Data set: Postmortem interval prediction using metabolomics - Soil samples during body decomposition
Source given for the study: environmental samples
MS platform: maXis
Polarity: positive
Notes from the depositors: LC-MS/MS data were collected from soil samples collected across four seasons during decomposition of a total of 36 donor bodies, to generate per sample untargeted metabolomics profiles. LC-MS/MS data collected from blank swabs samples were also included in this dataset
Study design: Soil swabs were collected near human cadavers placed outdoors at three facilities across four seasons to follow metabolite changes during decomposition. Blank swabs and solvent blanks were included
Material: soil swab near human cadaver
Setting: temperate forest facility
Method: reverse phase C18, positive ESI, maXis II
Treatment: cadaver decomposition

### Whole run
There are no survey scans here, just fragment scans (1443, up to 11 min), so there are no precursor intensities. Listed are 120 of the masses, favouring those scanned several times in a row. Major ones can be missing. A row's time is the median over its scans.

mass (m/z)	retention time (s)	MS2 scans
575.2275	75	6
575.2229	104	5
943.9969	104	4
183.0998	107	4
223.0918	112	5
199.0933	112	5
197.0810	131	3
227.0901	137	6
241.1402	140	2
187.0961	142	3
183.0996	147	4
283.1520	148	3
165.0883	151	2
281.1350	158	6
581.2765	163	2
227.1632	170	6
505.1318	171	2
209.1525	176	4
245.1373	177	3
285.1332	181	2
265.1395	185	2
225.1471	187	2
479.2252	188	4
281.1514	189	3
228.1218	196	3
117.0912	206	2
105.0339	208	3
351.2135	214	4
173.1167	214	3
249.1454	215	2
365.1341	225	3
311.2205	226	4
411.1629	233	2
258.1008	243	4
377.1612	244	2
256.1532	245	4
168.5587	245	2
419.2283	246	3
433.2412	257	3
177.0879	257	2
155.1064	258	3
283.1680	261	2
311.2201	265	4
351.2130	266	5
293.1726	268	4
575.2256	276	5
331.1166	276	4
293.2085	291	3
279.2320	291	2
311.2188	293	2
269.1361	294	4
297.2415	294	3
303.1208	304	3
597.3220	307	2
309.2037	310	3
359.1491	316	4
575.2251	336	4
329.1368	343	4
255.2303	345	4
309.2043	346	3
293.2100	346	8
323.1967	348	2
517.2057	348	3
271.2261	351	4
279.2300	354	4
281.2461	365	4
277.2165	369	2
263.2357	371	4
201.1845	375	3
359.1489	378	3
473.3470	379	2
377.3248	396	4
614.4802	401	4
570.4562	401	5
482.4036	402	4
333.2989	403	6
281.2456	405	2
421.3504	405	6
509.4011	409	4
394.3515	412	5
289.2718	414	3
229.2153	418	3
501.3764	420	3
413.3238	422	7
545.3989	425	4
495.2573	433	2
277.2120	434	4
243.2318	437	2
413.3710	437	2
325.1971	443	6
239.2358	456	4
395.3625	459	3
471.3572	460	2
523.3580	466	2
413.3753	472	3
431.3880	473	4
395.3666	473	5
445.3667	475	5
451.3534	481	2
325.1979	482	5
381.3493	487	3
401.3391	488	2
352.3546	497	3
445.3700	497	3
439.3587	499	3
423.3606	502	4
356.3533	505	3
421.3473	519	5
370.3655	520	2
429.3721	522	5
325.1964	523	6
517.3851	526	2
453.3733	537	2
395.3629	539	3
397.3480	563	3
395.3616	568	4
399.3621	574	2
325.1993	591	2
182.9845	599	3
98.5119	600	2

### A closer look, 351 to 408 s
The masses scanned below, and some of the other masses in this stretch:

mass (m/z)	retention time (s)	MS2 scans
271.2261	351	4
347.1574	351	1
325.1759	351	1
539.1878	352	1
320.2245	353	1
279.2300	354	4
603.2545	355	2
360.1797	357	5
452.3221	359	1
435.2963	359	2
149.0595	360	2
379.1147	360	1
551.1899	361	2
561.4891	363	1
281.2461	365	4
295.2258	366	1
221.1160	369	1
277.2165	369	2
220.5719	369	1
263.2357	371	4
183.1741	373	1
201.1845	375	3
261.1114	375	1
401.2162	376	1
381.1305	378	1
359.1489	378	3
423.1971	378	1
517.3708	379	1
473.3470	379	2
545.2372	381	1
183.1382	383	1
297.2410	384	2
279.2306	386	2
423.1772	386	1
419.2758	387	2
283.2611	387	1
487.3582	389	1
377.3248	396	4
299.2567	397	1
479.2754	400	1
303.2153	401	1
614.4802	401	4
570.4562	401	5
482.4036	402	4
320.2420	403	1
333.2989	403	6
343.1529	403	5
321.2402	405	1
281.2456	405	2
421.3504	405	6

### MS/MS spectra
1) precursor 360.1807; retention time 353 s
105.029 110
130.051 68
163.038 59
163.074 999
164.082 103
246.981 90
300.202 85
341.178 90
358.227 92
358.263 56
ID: [M+NH4]+ of C20H22O5; probably Di(propylene glycol) dibenzoate, CC(COCC(C)OC(=O)c1ccccc1)OC(=O)c1ccccc1 or a near isomer. Likely class: Benzene and substituted derivatives.
Ranked candidates for C20H22O5 [M+NH4]+: Di(propylene glycol) dibenzoate, CC(COCC(C)OC(=O)c1ccccc1)OC(=O)c1ccccc1, p=49%; 2-(2-benzoyloxypropoxy)propyl benzoate, CC(COC(=O)c1ccccc1)OCC(C)OC(=O)c1ccccc1, p=21%; 2-(1-benzoyloxypropan-2-yloxy)propyl benzoate, CC(COC(=O)c1ccccc1)OC(C)COC(=O)c1ccccc1, p=11%; 3-(3-benzoyloxypropoxy)propyl benzoate, O=C(OCCCOCCCOC(=O)c1ccccc1)c1ccccc1, p=9%; something else, p=10%
Peaks: 163.074 C10H11O2+; 163.038 C9H7O3+

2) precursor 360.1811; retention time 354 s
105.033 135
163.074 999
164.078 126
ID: [M+NH4]+ of C20H22O5; best candidate, uncertain: Di(propylene glycol) dibenzoate, CC(COCC(C)OC(=O)c1ccccc1)OC(=O)c1ccccc1. Likely class: Benzene and substituted derivatives.
Ranked candidates for C20H22O5 [M+NH4]+: Di(propylene glycol) dibenzoate, CC(COCC(C)OC(=O)c1ccccc1)OC(=O)c1ccccc1, p=63%; 2-(2-benzoyloxypropoxy)propyl benzoate, CC(COC(=O)c1ccccc1)OCC(C)OC(=O)c1ccccc1, p=14%; 2-(1-benzoyloxypropan-2-yloxy)propyl benzoate, CC(COC(=O)c1ccccc1)OC(C)COC(=O)c1ccccc1, p=6%; 3-(3-benzoyloxypropoxy)propyl benzoate, O=C(OCCCOCCCOC(=O)c1ccccc1)c1ccccc1, p=4%; something else, p=13%
Peaks: 163.074 C10H11O2+; 105.033 C7H5O+

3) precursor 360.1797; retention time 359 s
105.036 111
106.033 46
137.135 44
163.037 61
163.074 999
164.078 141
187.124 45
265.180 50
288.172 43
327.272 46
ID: Ion formula probably C20H26NO5+. A better scan would help confirm this.
Peaks: 163.074 C10H11O2+

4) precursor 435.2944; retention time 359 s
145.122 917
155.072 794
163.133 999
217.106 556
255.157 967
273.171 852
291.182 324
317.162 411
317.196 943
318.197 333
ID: [M+H]+ of C22H42O8. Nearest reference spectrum Bis[2-(2-butoxyethoxy)ethyl] hexandioate, CCCCOCCOCCOC(=O)CCCCC(=O)OCCOCCOCCCC; the fit is partial, so an isomer is as likely.
Peaks: 317.196 C16H29O6+; 273.171 C14H25O5+; 217.106 C10H17O5+; 163.133 C8H19O3+; 155.072 C8H11O3+; 145.122 C8H17O2+

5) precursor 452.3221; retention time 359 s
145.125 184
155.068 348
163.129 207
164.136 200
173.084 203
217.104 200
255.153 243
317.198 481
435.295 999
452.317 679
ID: Appears at about the same time as scan 4, and the two masses fit one molecule, C22H42O8, as [M+H]+ there and [M+NH4]+ here. The ion is then C22H46NO8+.

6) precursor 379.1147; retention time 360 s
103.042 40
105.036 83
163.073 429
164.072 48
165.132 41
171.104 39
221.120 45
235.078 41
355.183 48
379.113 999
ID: Ion formula probably C20H20NaO6+.
Peaks: 379.113 C20H20NaO6+ (precursor); 235.078 C16H11O2+; 163.073 C8H12NaO2+

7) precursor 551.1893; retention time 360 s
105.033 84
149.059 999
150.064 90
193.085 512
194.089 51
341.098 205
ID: Ion C30H31O10+, likely [M+H]+ of C30H30O10; structure open. Likely class: Benzene and substituted derivatives.
Ranked candidates for C30H30O10 [M+H]+: O=C(OCCOCCOC(=O)c1ccccc1C(=O)OCCOCCOC(=O)c1ccccc1)c1ccccc1 (in silico), p=22%; something else, p=78%
Peaks: 341.098 C19H17O6+; 193.085 C11H13O3+; 149.059 C9H9O2+; 105.033 C7H5O+

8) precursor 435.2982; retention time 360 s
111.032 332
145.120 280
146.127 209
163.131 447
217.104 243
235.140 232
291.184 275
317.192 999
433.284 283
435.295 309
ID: Ion formula probably C22H43O8+. A better scan would help confirm this. Much of the strong signal is not assigned to this ion.

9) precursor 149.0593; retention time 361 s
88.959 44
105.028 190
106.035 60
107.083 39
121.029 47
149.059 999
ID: Ion formula probably C9H9O2+.

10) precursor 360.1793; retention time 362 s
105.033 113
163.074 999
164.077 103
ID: [M+NH4]+ of C20H22O5; best candidate, uncertain: Di(propylene glycol) dibenzoate, CC(COCC(C)OC(=O)c1ccccc1)OC(=O)c1ccccc1. Likely class: Benzene and substituted derivatives.
Ranked candidates for C20H22O5 [M+NH4]+: Di(propylene glycol) dibenzoate, CC(COCC(C)OC(=O)c1ccccc1)OC(=O)c1ccccc1, p=63%; 2-(2-benzoyloxypropoxy)propyl benzoate, CC(COC(=O)c1ccccc1)OCC(C)OC(=O)c1ccccc1, p=14%; 2-(1-benzoyloxypropan-2-yloxy)propyl benzoate, CC(COC(=O)c1ccccc1)OC(C)COC(=O)c1ccccc1, p=6%; 3-(3-benzoyloxypropoxy)propyl benzoate, O=C(OCCCOCCCOC(=O)c1ccccc1)c1ccccc1, p=4%; something else, p=13%
Peaks: 163.074 C10H11O2+; 105.033 C7H5O+

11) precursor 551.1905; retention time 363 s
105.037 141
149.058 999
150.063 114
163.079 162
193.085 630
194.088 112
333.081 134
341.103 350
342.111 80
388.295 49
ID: Ion formula probably C30H31O10+. Another ion of the same compound would help confirm this.
Peaks: 341.103 C19H17O6+; 333.081 C13H17O10+; 193.085 C11H13O3+; 149.058 C9H9O2+

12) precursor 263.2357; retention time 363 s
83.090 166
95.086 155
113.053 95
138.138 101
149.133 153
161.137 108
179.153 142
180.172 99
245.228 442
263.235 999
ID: Ion formula probably C18H31O+.

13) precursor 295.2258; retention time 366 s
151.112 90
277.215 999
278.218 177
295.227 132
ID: C18H30O3, [M+H]+: FA 18:3;O or an isomer (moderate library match).
Peaks: 295.227 C18H31O3+ (precursor); 277.215 C18H29O2+ (H2O lost); 151.112 C10H15O+

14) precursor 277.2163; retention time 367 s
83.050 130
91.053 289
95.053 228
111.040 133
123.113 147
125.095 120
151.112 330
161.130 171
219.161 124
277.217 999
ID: Ion formula probably C18H29O2+.

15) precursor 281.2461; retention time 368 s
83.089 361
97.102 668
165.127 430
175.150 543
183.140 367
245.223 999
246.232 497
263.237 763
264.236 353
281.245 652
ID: The ion is C18H33O2+.

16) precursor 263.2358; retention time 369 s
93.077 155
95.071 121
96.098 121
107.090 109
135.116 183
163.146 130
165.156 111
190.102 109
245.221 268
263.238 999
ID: Ion formula probably C18H31O+. A better scan would help confirm this. Much of the strong signal is not assigned to this ion.

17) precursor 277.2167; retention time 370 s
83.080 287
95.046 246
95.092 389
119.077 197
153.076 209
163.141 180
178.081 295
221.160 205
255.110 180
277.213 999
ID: Ion formula probably C18H29O2+. A better scan would help confirm this. Much of the strong signal is not assigned to this ion.

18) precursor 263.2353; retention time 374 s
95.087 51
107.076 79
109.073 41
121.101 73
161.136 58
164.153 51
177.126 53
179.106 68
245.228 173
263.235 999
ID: Ion formula probably C18H31O+.

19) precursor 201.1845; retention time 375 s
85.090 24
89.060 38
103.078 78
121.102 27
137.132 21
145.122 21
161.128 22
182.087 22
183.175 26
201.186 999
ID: The ion is C12H25O2+.

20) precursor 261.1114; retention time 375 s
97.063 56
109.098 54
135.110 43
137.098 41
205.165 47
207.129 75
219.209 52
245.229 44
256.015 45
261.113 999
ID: Ion formula probably C13H18NaO4+. Another ion of the same compound would help confirm this.

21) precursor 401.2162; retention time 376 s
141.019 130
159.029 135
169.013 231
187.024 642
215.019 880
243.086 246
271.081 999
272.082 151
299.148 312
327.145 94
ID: Ion C20H33O8+, likely [M+H]+ of C20H32O8; structure open. Likely class: Carboxylic acids and derivatives.
Peaks: 327.145 C16H23O7+ (C4H10O lost); 299.148 C15H23O6+; 271.081 C12H15O7+; 243.086 C11H15O6+; 215.019 C8H7O7+; 187.024 C7H7O6+; 169.013 C7H5O5+; 159.029 C6H7O5+; 141.019 C6H5O4+

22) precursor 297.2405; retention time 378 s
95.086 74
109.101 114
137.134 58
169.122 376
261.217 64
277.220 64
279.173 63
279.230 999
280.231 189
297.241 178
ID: The ion is C18H33O3+.
Peaks: 297.241 C18H33O3+ (precursor); 279.230 C18H31O2+ (H2O lost); 169.122 C10H17O2+; 137.134 C10H17+; 109.101 C8H13+; 95.086 C7H11+

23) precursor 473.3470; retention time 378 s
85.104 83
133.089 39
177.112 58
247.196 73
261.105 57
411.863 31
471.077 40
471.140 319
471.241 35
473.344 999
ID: Ion formula probably C24H50NaO7+. Another ion of the same compound would help confirm this.

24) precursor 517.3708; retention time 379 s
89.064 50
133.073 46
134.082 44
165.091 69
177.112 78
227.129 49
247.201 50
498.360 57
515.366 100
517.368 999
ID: Ion formula probably C26H54NaO8+. Another ion of the same compound would help confirm this.

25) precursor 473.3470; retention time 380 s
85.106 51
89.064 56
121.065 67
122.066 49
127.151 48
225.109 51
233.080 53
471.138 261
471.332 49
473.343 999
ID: Ion formula probably C24H50NaO7+. Another ion of the same compound would help confirm this.

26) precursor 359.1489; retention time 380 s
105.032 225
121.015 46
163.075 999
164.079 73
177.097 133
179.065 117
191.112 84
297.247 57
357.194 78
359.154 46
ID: Ion C20H23O6+, likely [M+H]+ of C20H22O6; structure open. A better scan would help confirm this.
Peaks: 163.075 C10H11O2+; 105.032 C7H5O+

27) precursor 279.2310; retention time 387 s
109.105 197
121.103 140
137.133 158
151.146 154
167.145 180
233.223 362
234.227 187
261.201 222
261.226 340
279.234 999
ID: Ion formula probably C18H31O2+.

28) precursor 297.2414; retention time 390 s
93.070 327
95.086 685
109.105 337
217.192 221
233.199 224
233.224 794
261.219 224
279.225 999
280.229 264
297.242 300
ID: Ion formula probably C18H33O3+. Much of the strong signal is not assigned to this ion.

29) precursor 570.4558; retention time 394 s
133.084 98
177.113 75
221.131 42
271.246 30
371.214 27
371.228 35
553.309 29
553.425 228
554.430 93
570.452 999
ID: The ion is C29H64NO9+. Likely class: Organooxygen compounds. A better scan would help confirm this.
Peaks: 570.452 C29H64NO9+ (precursor); 553.425 C29H61O9+ (NH3 lost); 371.228 C16H35O9+; 221.131 C17H17+; 177.113 C8H17O4+

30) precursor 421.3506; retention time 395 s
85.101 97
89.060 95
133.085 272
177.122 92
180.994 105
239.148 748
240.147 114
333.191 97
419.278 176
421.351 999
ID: Ion C23H49O6+, likely [M+H]+ of C23H48O6; structure open.
Ranked candidates for C23H48O6 [M+H]+: 2-[2-[2-[2-(2-tridecoxyethoxy)ethoxy]ethoxy]ethoxy]ethanol, CCCCCCCCCCCCCOCCOCCOCCOCCOCCO, p=37%; CCCCCCCOCCOCCOCCOCCOCCOCCCCCC, p=11%; CCCCCCCC(CCCCC)OCCOCCOCCOCCOCCO, p=6%; CCCCCCCCC(CCCC)OCCOCCOCCOCCOCCO, p=4%; CCCCCCCCOCCOCCOCCOCCOCCOCCCCC, p=3%; something else, p=39%
Peaks: 421.351 C23H49O6+ (precursor); 239.148 C10H23O6+; 85.101 C6H13+

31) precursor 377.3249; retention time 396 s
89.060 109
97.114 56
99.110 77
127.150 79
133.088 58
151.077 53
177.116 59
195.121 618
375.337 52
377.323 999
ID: Ion formula probably C21H45O5+.
Ranked candidates for C21H44O5 [M+H]+: 2-[2-[2-(2-tridecoxyethoxy)ethoxy]ethoxy]ethanol, CCCCCCCCCCCCCOCCOCCOCCOCCO, p=38%; something else, p=62%
Peaks: 377.323 C21H45O5+ (precursor); 195.121 C8H19O5+; 127.150 C9H19+

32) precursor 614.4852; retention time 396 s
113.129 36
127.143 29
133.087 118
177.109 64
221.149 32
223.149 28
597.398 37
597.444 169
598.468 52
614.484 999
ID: Ion formula probably C31H68NO10+. A better scan would help confirm this.

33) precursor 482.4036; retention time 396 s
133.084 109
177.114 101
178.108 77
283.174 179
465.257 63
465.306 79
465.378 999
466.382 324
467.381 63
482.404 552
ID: Ion C25H56NO7+, likely [M+NH4]+ of C25H52O7; structure open. Likely class: Organooxygen compounds.
Ranked candidates for C25H52O7 [M+NH4]+: CCCCCCCCCCCCCOCCOCCOCCOCCOCCOCCO, p=33%; CC(C)CCCCCCCCCCOCCOCCOCCOCCOCCOCCO, p=15%; something else, p=52%
Peaks: 482.404 C25H56NO7+ (precursor); 465.378 C25H53O7+ (NH3 lost); 283.174 C12H27O7+; 178.108 C7H16NO4+

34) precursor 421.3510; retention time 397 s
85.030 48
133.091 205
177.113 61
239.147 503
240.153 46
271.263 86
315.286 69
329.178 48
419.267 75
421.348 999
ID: Ion formula probably C23H49O6+.
Ranked candidates for C23H48O6 [M+H]+: 2-[2-[2-[2-(2-tridecoxyethoxy)ethoxy]ethoxy]ethoxy]ethanol, CCCCCCCCCCCCCOCCOCCOCCOCCOCCO, p=10%; something else, p=90%
Peaks: 421.348 C23H49O6+ (precursor); 315.286 C19H39O3+; 271.263 C17H35O2+; 239.147 C10H23O6+

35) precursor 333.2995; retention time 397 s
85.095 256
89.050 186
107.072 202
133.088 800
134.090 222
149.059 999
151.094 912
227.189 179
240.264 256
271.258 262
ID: No annotation.

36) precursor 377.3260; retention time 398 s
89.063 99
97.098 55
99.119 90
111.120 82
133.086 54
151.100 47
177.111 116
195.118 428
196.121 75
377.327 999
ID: Ion C21H45O5+, likely [M+H]+ of C21H44O5; structure open.

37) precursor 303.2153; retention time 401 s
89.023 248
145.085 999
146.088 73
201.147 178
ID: [M+H]+ of C16H30O5, probably dibutyl 2-butoxybutanedioate, CCCCOC(=O)CC(OCCCC)C(=O)OCCCC.
Ranked candidates for C16H30O5 [M+H]+: dibutyl 2-butoxybutanedioate, CCCCOC(=O)CC(OCCCC)C(=O)OCCCC, p=72%; bis(2-methylpropyl) 2-(2-methylpropoxy)butanedioate, CC(C)COC(=O)CC(OCC(C)C)C(=O)OCC(C)C, p=3%; something else, p=25%
Peaks: 201.147 C11H21O3+; 145.085 C7H13O3+; 89.023 C3H5O3+

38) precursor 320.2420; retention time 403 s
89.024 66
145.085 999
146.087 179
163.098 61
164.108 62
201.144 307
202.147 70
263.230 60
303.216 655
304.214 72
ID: Elutes with scan 37, and the two masses fit one molecule, C16H30O5, as [M+H]+ there and [M+NH4]+ here. So this ion is probably C16H34NO5+.
Peaks: 304.214 C15H30NO5+ (CH4 lost); 303.216 C16H31O5+ (NH3 lost); 164.108 C10H14NO+; 145.085 C7H13O3+; 89.024 C3H5O3+

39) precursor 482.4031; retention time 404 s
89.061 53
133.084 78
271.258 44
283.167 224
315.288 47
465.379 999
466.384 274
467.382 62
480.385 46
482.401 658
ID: The ion is C25H56NO7+. Another ion of the same compound would help confirm this.
Peaks: 482.401 C25H56NO7+ (precursor); 465.379 C25H53O7+ (NH3 lost)

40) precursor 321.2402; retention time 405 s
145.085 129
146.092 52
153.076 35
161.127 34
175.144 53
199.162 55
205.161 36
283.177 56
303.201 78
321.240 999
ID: The ion is C18H34NaO3+. Another ion of the same compound would help confirm this.

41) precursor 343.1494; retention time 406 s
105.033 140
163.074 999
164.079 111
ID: [M+H]+ of C20H22O5; probably Di(propylene glycol) dibenzoate, CC(COCC(C)OC(=O)c1ccccc1)OC(=O)c1ccccc1 or a near isomer. A better scan would help confirm this.
Ranked candidates for C20H22O5 [M+H]+: Di(propylene glycol) dibenzoate, CC(COCC(C)OC(=O)c1ccccc1)OC(=O)c1ccccc1, p=39%; 2-(2-benzoyloxypropoxy)propyl benzoate, CC(COC(=O)c1ccccc1)OCC(C)OC(=O)c1ccccc1, p=9%; 3-(3-benzoyloxypropoxy)propyl benzoate, O=C(OCCCOCCCOC(=O)c1ccccc1)c1ccccc1, p=8%; 2-(1-benzoyloxypropan-2-yloxy)propyl benzoate, CC(COC(=O)c1ccccc1)OC(C)COC(=O)c1ccccc1, p=7%; something else, p=37%
Peaks: 163.074 C10H11O2+; 105.033 C7H5O+

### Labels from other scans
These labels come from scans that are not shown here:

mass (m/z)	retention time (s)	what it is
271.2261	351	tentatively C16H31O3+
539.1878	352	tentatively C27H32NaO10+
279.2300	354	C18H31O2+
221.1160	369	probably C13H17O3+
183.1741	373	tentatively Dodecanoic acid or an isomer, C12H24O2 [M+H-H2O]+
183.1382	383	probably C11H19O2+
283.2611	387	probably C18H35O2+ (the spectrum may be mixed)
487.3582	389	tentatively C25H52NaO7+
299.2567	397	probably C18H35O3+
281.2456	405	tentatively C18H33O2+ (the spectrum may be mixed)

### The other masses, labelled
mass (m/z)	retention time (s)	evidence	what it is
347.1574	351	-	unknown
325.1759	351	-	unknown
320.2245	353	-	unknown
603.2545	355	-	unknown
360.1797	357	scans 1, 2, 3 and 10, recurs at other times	likely Di(propylene glycol) dibenzoate or an isomer, C20H22O5 [M+NH4]+, usually a lab contaminant (perhaps background, or a peak's tail)
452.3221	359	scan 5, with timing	probably [M+NH4]+ of the molecule that gives 435.2963 (tentatively Bis[2-(2-butoxyethoxy)ethyl] hexandioate or an isomer), usually a lab contaminant
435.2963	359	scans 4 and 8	tentatively Bis[2-(2-butoxyethoxy)ethyl] hexandioate or an isomer, C22H42O8 [M+H]+, usually a lab contaminant
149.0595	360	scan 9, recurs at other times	tentatively C9H9O2+ (perhaps background, or a peak's tail)
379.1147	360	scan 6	tentatively C20H20NaO6+
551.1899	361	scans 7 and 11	probably C30H30O10 [M+H]+
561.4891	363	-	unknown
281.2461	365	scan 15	probably C18H33O2+
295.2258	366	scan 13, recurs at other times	tentatively FA 18:3;O or an isomer, C18H30O3 [M+H]+ (perhaps background, or a peak's tail)
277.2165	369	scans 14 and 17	tentatively C18H29O2+
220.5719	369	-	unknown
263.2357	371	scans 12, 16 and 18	tentatively C18H31O+
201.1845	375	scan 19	probably C12H25O2+
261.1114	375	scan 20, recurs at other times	tentatively C13H18NaO4+ (perhaps background, or a peak's tail)
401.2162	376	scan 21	probably C20H32O8 [M+H]+
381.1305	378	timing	probably [M+Na]+ of the molecule that gives 359.1489 (C20H22O6)
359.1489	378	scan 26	probably C20H22O6 [M+H]+
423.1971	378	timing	probably [M+Na]+ of the molecule that gives 401.2162 (C20H32O8)
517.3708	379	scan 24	tentatively C26H54NaO8+
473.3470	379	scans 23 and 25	tentatively C24H50NaO7+
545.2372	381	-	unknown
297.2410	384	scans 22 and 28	C18H33O3+
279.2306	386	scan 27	tentatively C18H31O2+
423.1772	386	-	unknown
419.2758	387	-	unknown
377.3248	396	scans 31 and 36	probably C21H44O5 [M+H]+
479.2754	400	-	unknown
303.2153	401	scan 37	likely dibutyl 2-butoxybutanedioate, C16H30O5 [M+H]+, usually a lab contaminant
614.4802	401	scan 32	tentatively C31H68NO10+
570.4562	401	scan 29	probably C29H64NO9+
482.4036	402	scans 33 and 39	probably C25H52O7 [M+NH4]+
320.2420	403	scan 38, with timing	probably [M+NH4]+ of the molecule that gives 303.2153 (likely dibutyl 2-butoxybutanedioate), usually a lab contaminant
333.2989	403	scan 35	unknown
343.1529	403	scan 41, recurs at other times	likely Di(propylene glycol) dibenzoate or an isomer, C20H22O5 [M+H]+, usually a lab contaminant (perhaps background, or a peak's tail)
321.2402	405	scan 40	probably C18H34NaO3+
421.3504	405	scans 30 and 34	probably C23H48O6 [M+H]+

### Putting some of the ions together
- At 359 s, 2 masses probably come from one molecule, tentatively Bis[2-(2-butoxyethoxy)ethyl] hexandioate or an isomer (C22H42O8), usually a lab contaminant: 435.2963 [M+H]+ and 452.3221 [M+NH4]+.
- At 376 s, 2 masses probably come from one molecule, C20H32O8: 401.2162 [M+H]+ and 423.1971 [M+Na]+.
- At 378 s, 2 masses probably come from one molecule, C20H22O6: 359.1489 [M+H]+ and 381.1305 [M+Na]+.
- At 401 s, 2 masses probably come from one molecule, likely dibutyl 2-butoxybutanedioate (C16H30O5), usually a lab contaminant: 303.2153 [M+H]+ and 320.2420 [M+NH4]+.